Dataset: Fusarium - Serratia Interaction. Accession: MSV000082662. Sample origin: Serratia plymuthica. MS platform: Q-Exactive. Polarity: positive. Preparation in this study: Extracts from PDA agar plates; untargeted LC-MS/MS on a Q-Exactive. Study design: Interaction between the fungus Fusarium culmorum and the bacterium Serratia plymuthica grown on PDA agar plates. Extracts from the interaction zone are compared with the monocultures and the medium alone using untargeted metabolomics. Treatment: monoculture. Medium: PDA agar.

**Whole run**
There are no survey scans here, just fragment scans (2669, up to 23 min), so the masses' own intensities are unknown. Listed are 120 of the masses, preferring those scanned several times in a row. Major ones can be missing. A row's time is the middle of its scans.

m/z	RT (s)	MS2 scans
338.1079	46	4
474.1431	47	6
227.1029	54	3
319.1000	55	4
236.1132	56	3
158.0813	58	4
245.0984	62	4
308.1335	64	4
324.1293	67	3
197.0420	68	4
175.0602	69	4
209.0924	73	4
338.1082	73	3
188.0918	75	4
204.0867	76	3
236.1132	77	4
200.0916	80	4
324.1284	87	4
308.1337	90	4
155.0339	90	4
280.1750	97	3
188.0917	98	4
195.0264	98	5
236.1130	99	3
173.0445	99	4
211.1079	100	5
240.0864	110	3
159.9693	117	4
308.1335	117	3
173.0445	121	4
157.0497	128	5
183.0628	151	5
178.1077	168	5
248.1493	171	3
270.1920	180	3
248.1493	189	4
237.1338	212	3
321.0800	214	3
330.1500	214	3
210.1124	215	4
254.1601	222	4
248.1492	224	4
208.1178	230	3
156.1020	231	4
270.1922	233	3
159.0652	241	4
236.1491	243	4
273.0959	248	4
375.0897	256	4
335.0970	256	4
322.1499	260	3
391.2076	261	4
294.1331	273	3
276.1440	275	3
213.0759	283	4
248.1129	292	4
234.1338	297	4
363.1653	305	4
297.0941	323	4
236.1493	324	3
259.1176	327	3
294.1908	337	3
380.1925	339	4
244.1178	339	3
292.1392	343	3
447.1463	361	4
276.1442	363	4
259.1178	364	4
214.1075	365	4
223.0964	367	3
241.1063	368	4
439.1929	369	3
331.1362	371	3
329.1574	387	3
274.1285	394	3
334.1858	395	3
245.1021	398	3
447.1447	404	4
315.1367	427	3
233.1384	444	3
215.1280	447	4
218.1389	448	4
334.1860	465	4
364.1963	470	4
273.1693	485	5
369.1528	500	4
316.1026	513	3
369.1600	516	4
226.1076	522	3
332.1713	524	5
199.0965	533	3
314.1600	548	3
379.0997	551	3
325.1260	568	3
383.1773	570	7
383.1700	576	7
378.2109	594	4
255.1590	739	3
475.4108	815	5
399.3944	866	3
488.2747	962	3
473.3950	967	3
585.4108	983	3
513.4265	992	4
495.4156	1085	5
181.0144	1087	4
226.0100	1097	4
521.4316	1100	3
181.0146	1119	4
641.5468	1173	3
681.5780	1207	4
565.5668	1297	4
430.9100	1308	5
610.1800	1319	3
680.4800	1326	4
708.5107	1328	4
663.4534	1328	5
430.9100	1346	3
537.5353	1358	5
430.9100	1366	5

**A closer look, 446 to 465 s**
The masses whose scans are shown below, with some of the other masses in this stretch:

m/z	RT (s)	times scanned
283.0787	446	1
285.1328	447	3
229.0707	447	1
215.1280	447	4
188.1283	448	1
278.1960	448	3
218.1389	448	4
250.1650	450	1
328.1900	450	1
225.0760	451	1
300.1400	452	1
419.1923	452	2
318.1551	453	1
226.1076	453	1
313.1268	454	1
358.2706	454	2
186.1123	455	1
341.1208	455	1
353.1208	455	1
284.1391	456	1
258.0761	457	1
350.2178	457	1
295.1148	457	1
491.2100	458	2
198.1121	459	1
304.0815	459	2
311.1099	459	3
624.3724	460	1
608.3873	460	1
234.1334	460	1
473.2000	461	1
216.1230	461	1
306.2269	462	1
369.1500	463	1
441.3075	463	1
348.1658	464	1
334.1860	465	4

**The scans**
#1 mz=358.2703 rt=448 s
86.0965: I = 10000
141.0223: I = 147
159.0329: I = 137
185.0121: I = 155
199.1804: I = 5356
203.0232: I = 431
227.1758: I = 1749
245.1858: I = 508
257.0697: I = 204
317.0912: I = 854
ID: Ion C18H36N3O4+, likely [M+H]+ of C18H35N3O4; structure open. Estimated probability 0.98.
Structure candidates for C18H35N3O4 [M+H]+, most likely first:
  Leu-leu-leu, CC(C)CC(N)C(=O)NC(CC(C)C)C(=O)NC(CC(C)C)C(=O)O 15%
  Ile-Ile-Ile, CCC(C)C(N)C(=O)NC(C(=O)NC(C(=O)O)C(C)CC)C(C)CC 4%
  not listed 81%
Assigned peaks:
  245.1858 C12H25N2O3+
  227.1758 C12H23N2O2+
  199.1804 C11H23N2O+
  86.0965 C5H12N+

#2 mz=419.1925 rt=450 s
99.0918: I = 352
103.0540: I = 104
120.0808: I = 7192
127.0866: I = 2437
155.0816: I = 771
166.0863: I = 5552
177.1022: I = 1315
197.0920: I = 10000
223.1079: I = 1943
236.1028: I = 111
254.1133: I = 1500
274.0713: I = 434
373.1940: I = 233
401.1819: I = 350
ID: Ion C20H27N4O6+, likely [M+H]+ of C20H26N4O6; structure open. Estimated probability 0.96.
Assigned peaks:
  274.0713 C14H12NO5+
  254.1133 C11H16N3O4+
  223.1079 C11H15N2O3+
  197.0920 C9H13N2O3+
  177.1022 C10H13N2O+
  166.0863 C9H12NO2+
  155.0816 C7H11N2O2+
  127.0866 C6H11N2O+
  120.0808 C8H10N+

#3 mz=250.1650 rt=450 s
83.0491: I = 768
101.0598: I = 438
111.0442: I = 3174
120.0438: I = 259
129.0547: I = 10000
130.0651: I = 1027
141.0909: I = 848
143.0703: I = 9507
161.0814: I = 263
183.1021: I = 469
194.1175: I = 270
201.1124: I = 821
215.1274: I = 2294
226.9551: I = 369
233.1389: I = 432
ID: Composition C11H24NO5+; not identified further. This ion alone may not settle the call. Estimated probability 0.96.
Assigned peaks:
  233.1389 C11H21O5+ loss of NH3
  215.1274 C11H19O4+ loss of H2O + NH3
  201.1124 C10H17O4+
  183.1021 C10H15O3+
  141.0909 C8H13O2+
  129.0547 C6H9O3+
  111.0442 C6H7O2+
  101.0598 C5H9O2+
  83.0491 C5H7O+

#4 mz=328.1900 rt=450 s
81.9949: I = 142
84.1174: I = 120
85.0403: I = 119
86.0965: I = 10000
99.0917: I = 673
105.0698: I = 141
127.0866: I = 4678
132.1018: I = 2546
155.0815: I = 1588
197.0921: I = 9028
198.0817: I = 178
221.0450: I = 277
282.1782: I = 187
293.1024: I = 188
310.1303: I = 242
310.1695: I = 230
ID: By mass alone: 127.0866 C6H11N2O+, 99.0917 C5H11N2+, 86.0965 C5H12N+. No confident formula. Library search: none.

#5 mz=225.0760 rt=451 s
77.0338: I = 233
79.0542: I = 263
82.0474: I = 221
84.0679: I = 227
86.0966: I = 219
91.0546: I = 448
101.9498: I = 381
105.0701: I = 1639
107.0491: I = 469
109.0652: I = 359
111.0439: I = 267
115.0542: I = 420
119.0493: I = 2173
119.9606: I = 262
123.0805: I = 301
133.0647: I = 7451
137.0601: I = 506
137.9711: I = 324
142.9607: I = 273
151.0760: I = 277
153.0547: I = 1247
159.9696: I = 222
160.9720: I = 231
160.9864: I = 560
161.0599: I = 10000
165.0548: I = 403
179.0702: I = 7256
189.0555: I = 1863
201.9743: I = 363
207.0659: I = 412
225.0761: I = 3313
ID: Ion C11H13O5+, likely [M+H]+ of C11H12O5; structure open. Estimated probability 0.92.
Assigned peaks:
  225.0761 C11H13O5+ precursor
  207.0659 C11H11O4+ loss of H2O
  189.0555 C11H9O3+ loss of 2 H2O
  179.0702 C10H11O3+ loss of CH2O2
  165.0548 C9H9O3+ loss of C2H4O2
  161.0599 C10H9O2+ loss of CH2O2 + H2O
  153.0547 C8H9O3+ loss of C3H4O2
  137.0601 C8H9O2+ loss of C3H4O3
  133.0647 C9H9O+ loss of C2H4O4
  119.0493 C8H7O+
  115.0542 C9H7+
  107.0491 C7H7O+
  105.0701 C8H9+
  91.0546 C7H7+

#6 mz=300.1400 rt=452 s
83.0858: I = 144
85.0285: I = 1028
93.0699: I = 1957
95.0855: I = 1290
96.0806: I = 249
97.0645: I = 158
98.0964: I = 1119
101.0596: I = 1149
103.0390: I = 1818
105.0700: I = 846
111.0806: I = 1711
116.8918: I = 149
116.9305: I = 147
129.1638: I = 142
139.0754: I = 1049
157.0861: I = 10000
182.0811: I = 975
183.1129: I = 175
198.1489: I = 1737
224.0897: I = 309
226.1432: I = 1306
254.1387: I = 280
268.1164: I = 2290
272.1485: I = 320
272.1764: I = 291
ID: By mass alone: 157.0861 C8H13O3+, 111.0806 C7H11O+, 105.0700 C8H9+, 103.0390 C4H7O3+, 98.0964 C6H12N+, 95.0855 C7H11+, 93.0699 C7H9+, 85.0285 C4H5O2+. No confident formula. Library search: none.

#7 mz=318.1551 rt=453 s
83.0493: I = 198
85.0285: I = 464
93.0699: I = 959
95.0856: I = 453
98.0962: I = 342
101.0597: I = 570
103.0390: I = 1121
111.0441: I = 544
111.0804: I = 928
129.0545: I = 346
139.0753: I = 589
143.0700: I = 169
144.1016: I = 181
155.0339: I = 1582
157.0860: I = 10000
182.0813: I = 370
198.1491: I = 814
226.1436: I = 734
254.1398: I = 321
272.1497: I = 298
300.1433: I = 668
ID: Composition C14H24NO7+; not identified further. Estimated probability 0.99.
Assigned peaks:
  300.1433 C14H22NO6+ loss of H2O
  226.1436 C12H20NO3+ loss of C2H4O4
  198.1491 C11H20NO2+
  157.0860 C8H13O3+
  155.0339 C7H7O4+
  139.0753 C8H11O2+
  111.0804 C7H11O+
  111.0441 C6H7O2+
  103.0390 C4H7O3+
  101.0597 C5H9O2+
  95.0856 C7H11+
  93.0699 C7H9+
  85.0285 C4H5O2+

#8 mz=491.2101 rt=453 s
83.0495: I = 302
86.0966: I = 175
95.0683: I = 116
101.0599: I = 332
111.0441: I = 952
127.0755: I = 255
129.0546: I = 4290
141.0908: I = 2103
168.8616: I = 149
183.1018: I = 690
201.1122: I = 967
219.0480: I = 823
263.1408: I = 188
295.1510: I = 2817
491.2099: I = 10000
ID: By mass alone: 127.0755 C7H11O2+, 111.0441 C6H7O2+, 101.0599 C5H9O2+, 83.0495 C5H7O+. Ranked ion formulas (unconfirmed): C20H36NaO12+, score 0.45. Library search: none.

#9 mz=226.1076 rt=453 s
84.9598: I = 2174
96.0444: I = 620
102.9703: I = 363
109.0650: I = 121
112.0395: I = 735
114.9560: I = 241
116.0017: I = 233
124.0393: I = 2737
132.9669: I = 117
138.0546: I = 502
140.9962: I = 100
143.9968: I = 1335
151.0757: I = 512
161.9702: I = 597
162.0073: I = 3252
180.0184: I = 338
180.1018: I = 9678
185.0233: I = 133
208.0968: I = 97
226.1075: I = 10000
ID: Ion C11H16NO4+, likely [M+H]+ of C11H15NO4; structure open. Estimated probability 0.86. Class: Carboxylic acids and derivatives.
Structure candidates for C11H15NO4 [M+H]+, most likely first:
  CC(C)CC(C(=O)O)N(C=O)c1ccco1 (in silico) 15%
  not listed 85%
Assigned peaks:
  226.1075 C11H16NO4+ precursor
  180.1018 C10H14NO2+ loss of CH2O2
  151.0757 C9H11O2+ loss of C2H5NO2
  138.0546 C7H8NO2+ loss of C4H8O2
  124.0393 C6H6NO2+
  112.0395 C5H6NO2+
  96.0444 C5H6NO+

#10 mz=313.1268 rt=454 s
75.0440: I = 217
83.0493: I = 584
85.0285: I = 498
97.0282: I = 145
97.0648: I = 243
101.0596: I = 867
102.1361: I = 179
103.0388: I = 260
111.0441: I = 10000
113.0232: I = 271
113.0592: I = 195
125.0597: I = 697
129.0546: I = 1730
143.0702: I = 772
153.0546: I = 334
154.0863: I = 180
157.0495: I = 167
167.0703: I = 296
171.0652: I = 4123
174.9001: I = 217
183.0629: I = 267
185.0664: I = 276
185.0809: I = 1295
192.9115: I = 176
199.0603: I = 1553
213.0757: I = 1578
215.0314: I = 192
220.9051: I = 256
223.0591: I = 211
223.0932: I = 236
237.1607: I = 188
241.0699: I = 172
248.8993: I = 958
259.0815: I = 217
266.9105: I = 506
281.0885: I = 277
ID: By mass alone: 129.0546 C6H9O3+, 125.0597 C7H9O2+, 111.0441 C6H7O2+, 83.0493 C5H7O+. Ranked ion formulas (unconfirmed): C15H21O7+, score 0.15. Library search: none.

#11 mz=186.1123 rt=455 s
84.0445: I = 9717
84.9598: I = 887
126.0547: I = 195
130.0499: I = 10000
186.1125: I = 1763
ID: Composition C9H16NO3+; not identified further. Estimated probability 1.00. Class: Carboxylic acids and derivatives.
Assigned peaks:
  186.1125 C9H16NO3+ precursor
  130.0499 C5H8NO3+ loss of C4H8
  84.0445 C4H6NO+

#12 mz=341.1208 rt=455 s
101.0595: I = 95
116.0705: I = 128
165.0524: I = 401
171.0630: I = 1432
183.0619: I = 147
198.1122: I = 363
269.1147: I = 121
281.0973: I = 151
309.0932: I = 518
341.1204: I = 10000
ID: Composition C14H22NaO8+; not identified further. Estimated probability 0.98.
Assigned peaks:
  341.1204 C14H22NaO8+ precursor
  309.0932 C13H18NaO7+ loss of CH4O
  183.0619 C7H12NaO4+
  171.0630 C6H12NaO4+
  165.0524 C7H10NaO3+
  101.0595 C5H9O2+

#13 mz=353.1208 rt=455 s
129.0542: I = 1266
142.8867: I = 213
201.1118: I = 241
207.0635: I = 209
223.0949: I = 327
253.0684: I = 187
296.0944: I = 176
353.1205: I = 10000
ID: Tentative composition C15H22NaO8+. Estimated probability 0.70.
Assigned peaks:
  353.1205 C15H22NaO8+ precursor
  253.0684 C10H14NaO6+
  223.0949 C10H16NaO4+
  207.0635 C9H12NaO4+
  201.1118 C10H17O4+
  129.0542 C6H9O3+

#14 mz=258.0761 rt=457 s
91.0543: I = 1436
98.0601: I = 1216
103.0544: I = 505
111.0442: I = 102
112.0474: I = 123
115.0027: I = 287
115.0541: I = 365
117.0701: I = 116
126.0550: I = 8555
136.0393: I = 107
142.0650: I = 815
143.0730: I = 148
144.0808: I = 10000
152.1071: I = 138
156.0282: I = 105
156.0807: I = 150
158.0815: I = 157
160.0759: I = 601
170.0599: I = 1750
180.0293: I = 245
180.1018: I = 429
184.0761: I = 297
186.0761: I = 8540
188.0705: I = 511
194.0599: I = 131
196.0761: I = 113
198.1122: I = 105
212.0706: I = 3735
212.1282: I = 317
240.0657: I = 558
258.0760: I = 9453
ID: Composition C14H12NO4+; not identified further. Estimated probability 1.00.
Assigned peaks:
  258.0760 C14H12NO4+ precursor
  240.0657 C14H10NO3+ loss of H2O
  212.0706 C13H10NO2+ loss of CH2O2
  188.0705 C11H10NO2+ loss of C3H2O2
  170.0599 C11H8NO+ loss of C3H4O3
  160.0759 C10H10NO+ loss of C4H2O3
  144.0808 C10H10N+
  142.0650 C10H8N+
  126.0550 C6H8NO2+
  103.0544 C8H7+
  91.0543 C7H7+

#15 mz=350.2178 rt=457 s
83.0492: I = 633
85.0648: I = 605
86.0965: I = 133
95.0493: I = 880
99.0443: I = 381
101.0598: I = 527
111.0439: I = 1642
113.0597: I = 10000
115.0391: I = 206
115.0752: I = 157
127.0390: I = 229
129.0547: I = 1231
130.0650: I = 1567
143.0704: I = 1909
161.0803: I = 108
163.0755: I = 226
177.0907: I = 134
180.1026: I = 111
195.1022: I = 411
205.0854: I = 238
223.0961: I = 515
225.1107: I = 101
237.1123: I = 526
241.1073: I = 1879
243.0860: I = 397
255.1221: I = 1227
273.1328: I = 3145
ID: Ion C16H32NO7+, likely [M+NH4]+ of C16H28O7; structure open. Estimated probability 0.98.
Assigned peaks:
  273.1328 C13H21O6+
  255.1221 C13H19O5+
  237.1123 C13H17O4+
  143.0704 C7H11O3+
  129.0547 C6H9O3+
  113.0597 C6H9O2+
  111.0439 C6H7O2+
  101.0598 C5H9O2+
  95.0493 C6H7O+
  85.0648 C5H9O+
  83.0492 C5H7O+

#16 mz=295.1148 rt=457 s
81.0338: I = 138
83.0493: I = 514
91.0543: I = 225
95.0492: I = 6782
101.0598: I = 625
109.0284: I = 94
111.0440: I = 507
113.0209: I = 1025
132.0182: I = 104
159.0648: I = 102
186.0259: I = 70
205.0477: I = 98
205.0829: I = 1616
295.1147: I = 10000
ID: Tentative composition C13H20NaO6+. Estimated probability 0.73.
Assigned peaks:
  295.1147 C13H20NaO6+ precursor
  205.0829 C10H14NaO3+ loss of C3H6O3
  113.0209 C3H6NaO3+
  111.0440 C6H7O2+
  101.0598 C5H9O2+
  95.0492 C6H7O+
  83.0493 C5H7O+

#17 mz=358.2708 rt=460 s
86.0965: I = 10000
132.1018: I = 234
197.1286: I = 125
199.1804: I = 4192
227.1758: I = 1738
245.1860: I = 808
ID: Ion C18H36N3O4+, likely [M+H]+ of C18H35N3O4; structure open. Estimated probability 0.99.
Structure candidates for C18H35N3O4 [M+H]+, most likely first:
  Leu-leu-leu, CC(C)CC(N)C(=O)NC(CC(C)C)C(=O)NC(CC(C)C)C(=O)O 15%
  Ile-Ile-Ile, CCC(C)C(N)C(=O)NC(C(=O)NC(C(=O)O)C(C)CC)C(C)CC 4%
  not listed 81%
Assigned peaks:
  245.1860 C12H25N2O3+
  227.1758 C12H23N2O2+
  199.1804 C11H23N2O+
  86.0965 C5H12N+

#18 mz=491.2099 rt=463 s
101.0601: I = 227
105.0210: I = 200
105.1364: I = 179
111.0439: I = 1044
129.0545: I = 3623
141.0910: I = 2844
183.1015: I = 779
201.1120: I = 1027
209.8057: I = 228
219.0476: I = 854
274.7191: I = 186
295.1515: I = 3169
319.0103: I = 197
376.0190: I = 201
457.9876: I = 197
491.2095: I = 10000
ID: By mass alone: 141.0910 C8H13O2+, 101.0601 C5H9O2+. Ranked ion formulas (unconfirmed): C20H36NaO12+, score 0.44; C26H35O7S+, score 0.17. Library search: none.

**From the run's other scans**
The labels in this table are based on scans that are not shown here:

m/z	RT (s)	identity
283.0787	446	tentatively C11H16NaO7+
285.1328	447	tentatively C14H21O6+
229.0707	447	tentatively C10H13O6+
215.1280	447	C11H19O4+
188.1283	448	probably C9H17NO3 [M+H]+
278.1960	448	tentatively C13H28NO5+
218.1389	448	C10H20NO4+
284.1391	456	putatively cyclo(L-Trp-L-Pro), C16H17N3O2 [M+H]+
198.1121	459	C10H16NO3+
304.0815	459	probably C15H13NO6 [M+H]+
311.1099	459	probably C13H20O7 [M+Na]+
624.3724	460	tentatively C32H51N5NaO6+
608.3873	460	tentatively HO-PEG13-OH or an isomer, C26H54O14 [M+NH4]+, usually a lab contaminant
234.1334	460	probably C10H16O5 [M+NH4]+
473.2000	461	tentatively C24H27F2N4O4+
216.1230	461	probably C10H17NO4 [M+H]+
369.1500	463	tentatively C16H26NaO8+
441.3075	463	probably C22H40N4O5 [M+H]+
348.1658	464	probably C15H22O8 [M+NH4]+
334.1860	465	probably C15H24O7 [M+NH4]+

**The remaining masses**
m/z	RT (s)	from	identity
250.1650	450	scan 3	probably C11H24NO5+
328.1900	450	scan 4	unassigned
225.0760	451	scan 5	probably C11H12O5 [M+H]+
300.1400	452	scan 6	unassigned
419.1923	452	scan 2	probably C20H26N4O6 [M+H]+
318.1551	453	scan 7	C14H24NO7+
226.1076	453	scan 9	probably C11H15NO4 [M+H]+
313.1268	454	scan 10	unassigned
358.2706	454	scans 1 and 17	probably C18H35N3O4 [M+H]+
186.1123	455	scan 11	C9H16NO3+
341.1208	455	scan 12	C14H22NaO8+
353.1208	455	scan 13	tentatively C15H22NaO8+
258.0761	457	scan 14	C14H12NO4+
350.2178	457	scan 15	probably C16H28O7 [M+NH4]+
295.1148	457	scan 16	tentatively C13H20NaO6+
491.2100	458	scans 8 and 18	unassigned
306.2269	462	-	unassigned